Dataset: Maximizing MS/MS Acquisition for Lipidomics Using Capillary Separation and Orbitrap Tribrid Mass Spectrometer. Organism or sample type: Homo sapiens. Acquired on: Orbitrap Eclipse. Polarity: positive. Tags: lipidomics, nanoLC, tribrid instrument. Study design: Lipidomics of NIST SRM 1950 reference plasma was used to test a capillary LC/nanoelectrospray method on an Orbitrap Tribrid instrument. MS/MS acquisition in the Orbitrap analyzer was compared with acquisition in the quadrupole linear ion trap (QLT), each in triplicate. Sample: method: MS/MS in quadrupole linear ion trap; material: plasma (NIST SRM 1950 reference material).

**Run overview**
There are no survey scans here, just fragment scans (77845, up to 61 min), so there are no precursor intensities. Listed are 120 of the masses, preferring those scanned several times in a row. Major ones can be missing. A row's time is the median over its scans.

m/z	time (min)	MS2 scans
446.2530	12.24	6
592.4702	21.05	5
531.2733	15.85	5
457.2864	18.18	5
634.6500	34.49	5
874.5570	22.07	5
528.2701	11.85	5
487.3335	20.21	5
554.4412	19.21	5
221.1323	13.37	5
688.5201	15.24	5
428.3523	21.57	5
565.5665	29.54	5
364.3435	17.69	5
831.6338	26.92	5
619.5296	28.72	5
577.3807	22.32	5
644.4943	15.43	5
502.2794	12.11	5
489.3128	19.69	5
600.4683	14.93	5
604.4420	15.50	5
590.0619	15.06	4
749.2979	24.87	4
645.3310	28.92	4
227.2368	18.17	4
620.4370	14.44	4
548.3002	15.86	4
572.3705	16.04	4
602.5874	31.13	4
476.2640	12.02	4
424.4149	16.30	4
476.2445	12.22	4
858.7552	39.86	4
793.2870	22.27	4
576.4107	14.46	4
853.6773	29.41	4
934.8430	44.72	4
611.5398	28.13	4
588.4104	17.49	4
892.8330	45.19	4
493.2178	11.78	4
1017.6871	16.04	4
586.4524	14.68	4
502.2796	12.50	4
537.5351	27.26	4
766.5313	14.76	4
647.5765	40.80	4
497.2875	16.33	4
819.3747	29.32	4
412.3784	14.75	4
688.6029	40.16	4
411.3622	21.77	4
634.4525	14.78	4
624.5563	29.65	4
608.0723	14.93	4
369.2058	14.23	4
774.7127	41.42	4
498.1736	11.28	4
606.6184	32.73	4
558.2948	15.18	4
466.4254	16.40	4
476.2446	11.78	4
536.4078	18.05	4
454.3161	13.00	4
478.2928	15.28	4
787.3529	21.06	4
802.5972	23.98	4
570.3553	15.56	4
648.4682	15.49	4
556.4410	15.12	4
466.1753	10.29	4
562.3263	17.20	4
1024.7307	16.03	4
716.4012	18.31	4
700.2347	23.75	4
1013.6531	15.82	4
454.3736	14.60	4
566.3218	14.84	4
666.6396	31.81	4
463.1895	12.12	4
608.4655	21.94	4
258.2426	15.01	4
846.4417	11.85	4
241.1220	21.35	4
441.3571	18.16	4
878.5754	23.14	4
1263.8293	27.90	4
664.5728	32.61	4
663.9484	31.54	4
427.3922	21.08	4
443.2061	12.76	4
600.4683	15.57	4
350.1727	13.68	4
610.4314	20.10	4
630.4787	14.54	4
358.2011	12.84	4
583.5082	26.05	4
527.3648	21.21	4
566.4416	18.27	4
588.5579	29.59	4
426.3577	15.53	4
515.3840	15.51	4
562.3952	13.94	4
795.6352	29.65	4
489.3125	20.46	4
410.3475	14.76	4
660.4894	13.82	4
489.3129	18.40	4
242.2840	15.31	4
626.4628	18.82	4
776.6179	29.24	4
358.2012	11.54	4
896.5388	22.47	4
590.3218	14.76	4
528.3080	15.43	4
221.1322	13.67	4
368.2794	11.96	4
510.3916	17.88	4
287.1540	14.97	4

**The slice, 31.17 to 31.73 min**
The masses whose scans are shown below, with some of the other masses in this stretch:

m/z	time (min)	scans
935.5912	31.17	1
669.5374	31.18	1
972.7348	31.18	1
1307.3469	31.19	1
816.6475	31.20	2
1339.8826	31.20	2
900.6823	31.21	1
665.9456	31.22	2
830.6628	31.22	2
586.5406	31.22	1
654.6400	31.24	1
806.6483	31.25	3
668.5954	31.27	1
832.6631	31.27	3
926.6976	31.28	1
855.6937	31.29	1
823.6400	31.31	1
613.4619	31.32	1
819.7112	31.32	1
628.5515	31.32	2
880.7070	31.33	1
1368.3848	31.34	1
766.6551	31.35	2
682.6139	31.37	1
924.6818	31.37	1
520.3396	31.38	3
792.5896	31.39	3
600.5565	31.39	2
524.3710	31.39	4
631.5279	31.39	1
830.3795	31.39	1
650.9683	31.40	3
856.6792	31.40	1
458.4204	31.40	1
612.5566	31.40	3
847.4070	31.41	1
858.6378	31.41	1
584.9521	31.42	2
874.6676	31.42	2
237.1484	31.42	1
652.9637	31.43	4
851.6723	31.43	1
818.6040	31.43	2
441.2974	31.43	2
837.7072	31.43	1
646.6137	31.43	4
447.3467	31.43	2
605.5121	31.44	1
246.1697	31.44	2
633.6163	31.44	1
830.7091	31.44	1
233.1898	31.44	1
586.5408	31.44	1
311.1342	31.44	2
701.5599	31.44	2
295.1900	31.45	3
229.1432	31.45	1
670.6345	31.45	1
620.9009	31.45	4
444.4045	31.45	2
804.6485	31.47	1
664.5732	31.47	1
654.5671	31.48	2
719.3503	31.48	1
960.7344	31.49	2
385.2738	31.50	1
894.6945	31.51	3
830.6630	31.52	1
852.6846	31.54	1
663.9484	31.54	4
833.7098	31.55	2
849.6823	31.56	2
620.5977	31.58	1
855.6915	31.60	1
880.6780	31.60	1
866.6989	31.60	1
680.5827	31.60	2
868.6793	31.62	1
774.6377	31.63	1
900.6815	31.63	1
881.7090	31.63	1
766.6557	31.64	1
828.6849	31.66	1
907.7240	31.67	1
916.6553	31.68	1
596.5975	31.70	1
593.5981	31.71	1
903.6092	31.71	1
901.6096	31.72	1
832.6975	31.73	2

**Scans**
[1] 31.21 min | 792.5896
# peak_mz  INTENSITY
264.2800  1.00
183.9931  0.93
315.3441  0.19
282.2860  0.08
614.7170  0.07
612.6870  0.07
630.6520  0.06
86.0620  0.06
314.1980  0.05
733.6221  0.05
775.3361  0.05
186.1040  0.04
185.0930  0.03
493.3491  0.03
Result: Ion formula probably C46H83NO7P+. A better scan would help confirm this.

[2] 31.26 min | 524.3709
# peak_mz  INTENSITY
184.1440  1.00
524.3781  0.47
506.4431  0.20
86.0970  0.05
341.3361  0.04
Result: Ion formula probably C26H55NO7P+. A better scan would help confirm this.

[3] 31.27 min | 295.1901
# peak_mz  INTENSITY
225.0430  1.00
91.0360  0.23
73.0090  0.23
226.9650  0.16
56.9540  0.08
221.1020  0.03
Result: Likely siloxane background ion. A better scan would help confirm this.

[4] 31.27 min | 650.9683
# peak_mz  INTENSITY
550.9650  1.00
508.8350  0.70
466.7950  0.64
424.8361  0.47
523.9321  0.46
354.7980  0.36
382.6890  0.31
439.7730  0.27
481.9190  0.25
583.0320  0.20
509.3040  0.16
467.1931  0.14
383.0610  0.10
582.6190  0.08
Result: Likely inorganic or metal-containing ion.

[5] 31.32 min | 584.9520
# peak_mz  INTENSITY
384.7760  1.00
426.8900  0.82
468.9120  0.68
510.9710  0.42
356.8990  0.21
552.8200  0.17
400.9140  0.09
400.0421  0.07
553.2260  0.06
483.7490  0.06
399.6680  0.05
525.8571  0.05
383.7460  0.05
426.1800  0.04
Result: Likely inorganic or metal-containing ion.

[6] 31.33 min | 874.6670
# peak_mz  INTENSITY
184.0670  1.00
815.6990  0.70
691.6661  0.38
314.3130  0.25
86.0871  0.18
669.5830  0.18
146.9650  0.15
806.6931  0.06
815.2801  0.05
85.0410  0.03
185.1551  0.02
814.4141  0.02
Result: Ion formula probably C52H93NO7P+. Some main peaks are unassigned, so the spectrum may be mixed.

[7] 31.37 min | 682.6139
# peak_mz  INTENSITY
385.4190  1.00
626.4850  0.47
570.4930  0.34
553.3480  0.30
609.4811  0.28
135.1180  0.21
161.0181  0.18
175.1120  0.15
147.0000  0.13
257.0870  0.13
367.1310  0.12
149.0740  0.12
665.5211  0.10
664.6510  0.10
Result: Ion formula probably C45H80NO3+. Some main peaks are unassigned, so the spectrum may be mixed.

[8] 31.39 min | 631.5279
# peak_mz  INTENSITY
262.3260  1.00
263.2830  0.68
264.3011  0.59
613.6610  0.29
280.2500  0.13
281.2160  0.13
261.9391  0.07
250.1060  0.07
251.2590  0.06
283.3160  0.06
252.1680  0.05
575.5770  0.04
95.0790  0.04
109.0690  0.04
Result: Ion formula probably C38H72NaO5+. Another ion of the same compound would help confirm this. Some main peaks are unassigned, so the spectrum may be mixed.

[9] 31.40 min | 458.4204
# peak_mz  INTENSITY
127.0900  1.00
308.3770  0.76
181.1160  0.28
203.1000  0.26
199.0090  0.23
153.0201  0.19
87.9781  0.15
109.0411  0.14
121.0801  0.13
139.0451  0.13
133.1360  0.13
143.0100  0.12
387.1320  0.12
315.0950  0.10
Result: Ion formula probably C27H56NO4+. Some main peaks are unassigned, so the spectrum may be mixed.

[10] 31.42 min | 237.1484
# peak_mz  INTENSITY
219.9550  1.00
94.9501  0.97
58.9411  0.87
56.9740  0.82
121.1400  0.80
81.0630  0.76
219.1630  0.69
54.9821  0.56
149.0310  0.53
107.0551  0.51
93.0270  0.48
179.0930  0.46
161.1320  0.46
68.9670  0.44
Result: Ion formula probably C14H21O3+. Some main peaks are unassigned, so the spectrum may be mixed.

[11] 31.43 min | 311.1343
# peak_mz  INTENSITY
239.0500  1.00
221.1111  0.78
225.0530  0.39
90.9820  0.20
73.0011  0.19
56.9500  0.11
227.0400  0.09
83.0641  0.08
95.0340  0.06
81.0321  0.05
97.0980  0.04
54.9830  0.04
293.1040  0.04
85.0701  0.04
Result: Likely siloxane background ion. A better scan would help confirm this.

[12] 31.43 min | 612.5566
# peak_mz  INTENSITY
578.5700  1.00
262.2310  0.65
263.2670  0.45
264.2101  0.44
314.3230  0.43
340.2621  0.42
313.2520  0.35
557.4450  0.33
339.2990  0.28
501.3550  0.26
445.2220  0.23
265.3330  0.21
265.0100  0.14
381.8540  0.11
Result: Ion formula probably C37H74NO5+. Some main peaks are unassigned, so the spectrum may be mixed.

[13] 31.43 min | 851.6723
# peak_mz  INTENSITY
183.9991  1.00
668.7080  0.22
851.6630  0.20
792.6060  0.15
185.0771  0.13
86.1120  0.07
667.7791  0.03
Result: Tentatively the lipid PC O-42:5 (C50H92NO7P, [M+H]+). The selected precursor is its M+1 isotope peak.

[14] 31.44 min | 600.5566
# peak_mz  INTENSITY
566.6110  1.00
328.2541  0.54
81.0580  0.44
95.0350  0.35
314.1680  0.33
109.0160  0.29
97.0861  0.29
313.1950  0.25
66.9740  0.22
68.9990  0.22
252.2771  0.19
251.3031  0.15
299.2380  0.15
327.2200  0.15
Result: Ion formula probably C36H74NO5+. Some main peaks are unassigned, so the spectrum may be mixed.

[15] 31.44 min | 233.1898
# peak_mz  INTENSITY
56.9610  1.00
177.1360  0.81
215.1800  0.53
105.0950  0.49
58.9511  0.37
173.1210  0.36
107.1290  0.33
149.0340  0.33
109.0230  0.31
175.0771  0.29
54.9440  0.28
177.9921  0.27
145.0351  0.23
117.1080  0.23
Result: Not annotated.

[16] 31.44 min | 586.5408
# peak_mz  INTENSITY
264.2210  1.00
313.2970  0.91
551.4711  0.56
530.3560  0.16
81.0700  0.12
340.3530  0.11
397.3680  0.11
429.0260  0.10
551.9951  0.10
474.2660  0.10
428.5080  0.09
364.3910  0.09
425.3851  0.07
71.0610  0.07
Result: Ion formula probably C35H72NO5+.

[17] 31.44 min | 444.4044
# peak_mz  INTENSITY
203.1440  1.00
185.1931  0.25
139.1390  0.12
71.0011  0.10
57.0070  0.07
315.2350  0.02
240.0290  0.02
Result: Ion formula probably C26H54NO4+.

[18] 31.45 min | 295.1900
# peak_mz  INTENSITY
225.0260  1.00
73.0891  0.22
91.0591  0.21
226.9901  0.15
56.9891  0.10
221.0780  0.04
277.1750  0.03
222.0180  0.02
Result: Ion formula probably C17H27O4+. Another ion of the same compound would help confirm this. Some main peaks are unassigned, so the spectrum may be mixed.

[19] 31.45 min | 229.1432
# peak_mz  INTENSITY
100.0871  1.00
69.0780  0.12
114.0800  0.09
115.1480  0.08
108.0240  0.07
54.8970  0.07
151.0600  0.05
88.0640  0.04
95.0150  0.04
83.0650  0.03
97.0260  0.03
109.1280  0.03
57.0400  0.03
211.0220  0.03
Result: Not annotated.

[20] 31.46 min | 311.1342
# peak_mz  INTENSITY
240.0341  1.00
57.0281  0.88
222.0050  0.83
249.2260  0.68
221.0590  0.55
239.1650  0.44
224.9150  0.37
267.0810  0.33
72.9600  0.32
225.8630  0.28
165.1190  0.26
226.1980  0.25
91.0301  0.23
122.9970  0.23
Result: Likely siloxane background ion. A better scan would help confirm this.

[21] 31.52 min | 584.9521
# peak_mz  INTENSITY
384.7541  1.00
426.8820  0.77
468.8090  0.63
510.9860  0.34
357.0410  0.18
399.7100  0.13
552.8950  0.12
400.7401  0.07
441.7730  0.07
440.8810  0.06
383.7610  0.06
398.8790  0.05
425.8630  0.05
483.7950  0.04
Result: Likely inorganic or metal-containing ion.

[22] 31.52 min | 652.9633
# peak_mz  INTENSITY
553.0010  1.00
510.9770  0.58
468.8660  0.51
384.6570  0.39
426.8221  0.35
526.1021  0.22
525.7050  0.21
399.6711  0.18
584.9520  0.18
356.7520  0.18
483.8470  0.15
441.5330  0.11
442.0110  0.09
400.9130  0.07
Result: Likely inorganic or metal-containing ion.

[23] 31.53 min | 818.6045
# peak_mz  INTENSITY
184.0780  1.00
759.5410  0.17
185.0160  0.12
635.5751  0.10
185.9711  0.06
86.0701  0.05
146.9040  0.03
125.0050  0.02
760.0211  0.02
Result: Ion formula probably C46H86NNaO7P+. Another ion of the same compound would help confirm this.

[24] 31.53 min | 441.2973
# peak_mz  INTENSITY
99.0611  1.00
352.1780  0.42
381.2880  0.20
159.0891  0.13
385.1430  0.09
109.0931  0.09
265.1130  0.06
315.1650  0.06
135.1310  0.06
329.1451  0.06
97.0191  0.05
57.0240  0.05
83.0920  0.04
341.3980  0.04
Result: Ion formula probably C26H42NaO4+. A better scan would help confirm this. Some main peaks are unassigned, so the spectrum may be mixed.

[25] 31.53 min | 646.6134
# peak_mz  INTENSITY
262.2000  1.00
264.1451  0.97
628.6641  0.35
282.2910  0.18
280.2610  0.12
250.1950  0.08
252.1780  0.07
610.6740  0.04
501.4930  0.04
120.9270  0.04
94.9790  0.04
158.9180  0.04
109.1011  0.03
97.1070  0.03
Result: Ion formula probably C42H80NO3+. A better scan would help confirm this. Some main peaks are unassigned, so the spectrum may be mixed.

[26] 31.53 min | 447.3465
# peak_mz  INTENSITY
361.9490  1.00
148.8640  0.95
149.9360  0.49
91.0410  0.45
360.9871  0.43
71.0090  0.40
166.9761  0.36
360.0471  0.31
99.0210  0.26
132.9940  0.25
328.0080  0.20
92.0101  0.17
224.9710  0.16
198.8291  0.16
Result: Ion formula probably C28H47O4+. A better scan would help confirm this. Some main peaks are unassigned, so the spectrum may be mixed.

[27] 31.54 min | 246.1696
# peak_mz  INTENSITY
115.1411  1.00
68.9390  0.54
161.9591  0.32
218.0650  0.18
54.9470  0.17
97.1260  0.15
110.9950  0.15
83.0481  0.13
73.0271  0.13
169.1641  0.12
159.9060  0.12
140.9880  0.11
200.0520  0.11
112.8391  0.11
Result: Ion formula probably C12H24NO4+. Some main peaks are unassigned, so the spectrum may be mixed.

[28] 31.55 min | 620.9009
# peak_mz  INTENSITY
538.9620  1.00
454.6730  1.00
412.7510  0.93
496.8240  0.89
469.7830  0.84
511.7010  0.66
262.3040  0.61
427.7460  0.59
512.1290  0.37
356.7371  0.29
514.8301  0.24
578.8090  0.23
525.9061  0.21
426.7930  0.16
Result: Likely inorganic or metal-containing ion.

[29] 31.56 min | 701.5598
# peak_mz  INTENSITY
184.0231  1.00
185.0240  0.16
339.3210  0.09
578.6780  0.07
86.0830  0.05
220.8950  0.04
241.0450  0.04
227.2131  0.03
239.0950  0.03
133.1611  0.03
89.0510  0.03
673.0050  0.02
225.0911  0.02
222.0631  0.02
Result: Ion formula probably C39H78N2O6P+.

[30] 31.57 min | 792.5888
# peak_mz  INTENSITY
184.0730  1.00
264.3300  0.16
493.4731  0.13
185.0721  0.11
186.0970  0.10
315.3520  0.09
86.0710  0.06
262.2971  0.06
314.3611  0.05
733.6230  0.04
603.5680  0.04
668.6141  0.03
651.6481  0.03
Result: Level 3: PC O-38:6 | C46H82NO7P | [M+H]+.
Peaks:
603.5680: C40H75O3+
184.0730: C5H15NO4P+

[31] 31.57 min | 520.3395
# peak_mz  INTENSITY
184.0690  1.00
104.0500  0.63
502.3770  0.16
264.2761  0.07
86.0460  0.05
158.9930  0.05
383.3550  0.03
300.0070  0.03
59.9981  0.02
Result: Ion formula probably C26H51NO7P+.

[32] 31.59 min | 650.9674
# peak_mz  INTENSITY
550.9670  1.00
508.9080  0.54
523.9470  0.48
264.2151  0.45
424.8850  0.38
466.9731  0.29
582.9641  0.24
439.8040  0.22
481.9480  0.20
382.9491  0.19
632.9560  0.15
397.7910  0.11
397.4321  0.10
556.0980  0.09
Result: Likely inorganic or metal-containing ion.

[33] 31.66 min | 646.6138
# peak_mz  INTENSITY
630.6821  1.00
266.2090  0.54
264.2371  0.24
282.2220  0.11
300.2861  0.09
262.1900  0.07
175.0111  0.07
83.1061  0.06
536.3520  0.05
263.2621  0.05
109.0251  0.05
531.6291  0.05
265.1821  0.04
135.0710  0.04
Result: Ion formula probably C42H80NO3+. A better scan would help confirm this. Some main peaks are unassigned, so the spectrum may be mixed.

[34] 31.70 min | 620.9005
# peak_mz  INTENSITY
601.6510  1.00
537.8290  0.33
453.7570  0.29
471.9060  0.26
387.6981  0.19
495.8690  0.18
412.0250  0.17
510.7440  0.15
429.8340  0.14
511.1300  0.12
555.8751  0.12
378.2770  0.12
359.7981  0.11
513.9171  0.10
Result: Likely inorganic or metal-containing ion.

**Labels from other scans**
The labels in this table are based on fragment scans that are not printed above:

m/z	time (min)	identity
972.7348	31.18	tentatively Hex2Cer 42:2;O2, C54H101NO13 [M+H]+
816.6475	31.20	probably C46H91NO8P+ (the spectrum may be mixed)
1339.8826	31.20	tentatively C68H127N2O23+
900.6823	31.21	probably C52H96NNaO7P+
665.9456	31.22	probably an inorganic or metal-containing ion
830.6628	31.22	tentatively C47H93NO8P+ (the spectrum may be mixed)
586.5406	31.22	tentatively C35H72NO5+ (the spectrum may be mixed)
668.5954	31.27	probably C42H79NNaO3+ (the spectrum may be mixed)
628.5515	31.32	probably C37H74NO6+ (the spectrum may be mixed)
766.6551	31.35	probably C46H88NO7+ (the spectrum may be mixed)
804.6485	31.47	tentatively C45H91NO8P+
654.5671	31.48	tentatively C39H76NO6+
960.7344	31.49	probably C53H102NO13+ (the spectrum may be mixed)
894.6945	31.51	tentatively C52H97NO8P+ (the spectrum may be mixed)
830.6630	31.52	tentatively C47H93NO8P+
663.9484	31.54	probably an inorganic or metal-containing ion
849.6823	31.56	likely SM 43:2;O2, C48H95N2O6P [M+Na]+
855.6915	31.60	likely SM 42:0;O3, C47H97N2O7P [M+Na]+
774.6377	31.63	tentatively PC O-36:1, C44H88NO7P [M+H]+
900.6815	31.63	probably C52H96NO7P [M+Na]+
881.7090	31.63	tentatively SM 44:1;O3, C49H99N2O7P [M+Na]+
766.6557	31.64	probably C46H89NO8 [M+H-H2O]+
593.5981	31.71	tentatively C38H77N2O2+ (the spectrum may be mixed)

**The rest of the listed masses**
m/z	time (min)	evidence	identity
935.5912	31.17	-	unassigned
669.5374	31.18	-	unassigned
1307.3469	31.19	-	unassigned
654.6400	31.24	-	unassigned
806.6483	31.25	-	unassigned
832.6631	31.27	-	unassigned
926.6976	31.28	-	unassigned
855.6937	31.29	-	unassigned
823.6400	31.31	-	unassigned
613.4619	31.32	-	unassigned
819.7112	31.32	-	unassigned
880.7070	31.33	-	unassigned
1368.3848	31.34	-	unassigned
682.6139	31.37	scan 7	tentatively C45H80NO3+ (the spectrum may be mixed)
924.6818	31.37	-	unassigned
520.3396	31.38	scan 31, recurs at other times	tentatively C26H51NO7P+ (perhaps background, or a peak's tail)
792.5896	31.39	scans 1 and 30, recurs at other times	PC O-38:6, C46H82NO7P [M+H]+ (perhaps background, or a peak's tail)
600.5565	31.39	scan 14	tentatively C36H74NO5+ (the spectrum may be mixed)
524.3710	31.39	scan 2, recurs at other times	tentatively C26H55NO7P+ (perhaps background, or a peak's tail)
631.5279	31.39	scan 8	tentatively C38H72NaO5+ (the spectrum may be mixed)
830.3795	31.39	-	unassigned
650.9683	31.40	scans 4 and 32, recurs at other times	probably an inorganic or metal-containing ion (perhaps background, or a peak's tail)
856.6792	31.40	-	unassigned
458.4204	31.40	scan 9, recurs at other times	tentatively C27H56NO4+ (the spectrum may be mixed) (perhaps background, or a peak's tail)
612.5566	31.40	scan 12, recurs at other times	tentatively C37H74NO5+ (the spectrum may be mixed) (perhaps background, or a peak's tail)
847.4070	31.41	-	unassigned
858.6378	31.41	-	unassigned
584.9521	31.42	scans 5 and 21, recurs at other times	probably an inorganic or metal-containing ion (perhaps background, or a peak's tail)
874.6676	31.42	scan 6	tentatively C52H93NO7P+ (the spectrum may be mixed)
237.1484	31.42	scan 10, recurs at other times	tentatively C14H21O3+ (the spectrum may be mixed) (perhaps background, or a peak's tail)
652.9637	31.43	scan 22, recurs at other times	probably an inorganic or metal-containing ion (perhaps background, or a peak's tail)
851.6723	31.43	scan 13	perhaps an isotope peak of C50H93NO7P+
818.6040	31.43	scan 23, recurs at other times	tentatively C46H86NNaO7P+ (perhaps background, or a peak's tail)
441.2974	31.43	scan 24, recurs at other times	tentatively C26H42NaO4+ (the spectrum may be mixed) (perhaps background, or a peak's tail)
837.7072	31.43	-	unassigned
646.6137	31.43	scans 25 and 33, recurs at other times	tentatively C42H80NO3+ (the spectrum may be mixed) (perhaps background, or a peak's tail)
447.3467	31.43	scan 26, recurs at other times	tentatively C28H47O4+ (the spectrum may be mixed) (perhaps background, or a peak's tail)
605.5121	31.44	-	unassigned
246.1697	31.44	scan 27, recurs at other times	tentatively C12H24NO4+ (the spectrum may be mixed) (perhaps background, or a peak's tail)
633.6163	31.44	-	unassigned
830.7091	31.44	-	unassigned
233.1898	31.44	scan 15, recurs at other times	unassigned (perhaps background, or a peak's tail)
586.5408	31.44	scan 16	tentatively C35H72NO5+
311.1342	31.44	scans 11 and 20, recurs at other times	probably a siloxane background ion (perhaps background, or a peak's tail)
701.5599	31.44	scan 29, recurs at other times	tentatively C39H78N2O6P+ (perhaps background, or a peak's tail)
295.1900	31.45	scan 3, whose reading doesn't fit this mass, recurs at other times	unassigned (perhaps background, or a peak's tail)
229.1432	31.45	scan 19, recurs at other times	unassigned (perhaps background, or a peak's tail)
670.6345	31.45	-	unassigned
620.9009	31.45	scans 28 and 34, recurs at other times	probably an inorganic or metal-containing ion (perhaps background, or a peak's tail)
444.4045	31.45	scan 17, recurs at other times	tentatively C26H54NO4+ (perhaps background, or a peak's tail)
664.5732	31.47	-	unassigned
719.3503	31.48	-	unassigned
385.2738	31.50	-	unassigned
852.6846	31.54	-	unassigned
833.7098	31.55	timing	probably [M+H]+ of the molecule that gives 855.6915 (likely SM 42:0;O3)
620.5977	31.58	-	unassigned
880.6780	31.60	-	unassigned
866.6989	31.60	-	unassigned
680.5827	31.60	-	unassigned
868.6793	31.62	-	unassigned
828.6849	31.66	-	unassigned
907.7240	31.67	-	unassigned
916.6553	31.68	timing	probably [M+K]+ of the molecule that gives 900.6815 (C52H96NO7P)
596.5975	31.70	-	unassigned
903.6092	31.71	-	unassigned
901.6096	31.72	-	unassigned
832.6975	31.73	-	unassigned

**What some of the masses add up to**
- At 31.60 min, 2 masses probably come from one molecule, likely SM 42:0;O3 (C47H97N2O7P): 855.6915 [M+Na]+ and 833.7098 [M+H]+.
- At 31.63 min, 2 masses probably come from one molecule, C52H96NO7P: 900.6815 [M+Na]+ and 916.6553 [M+K]+.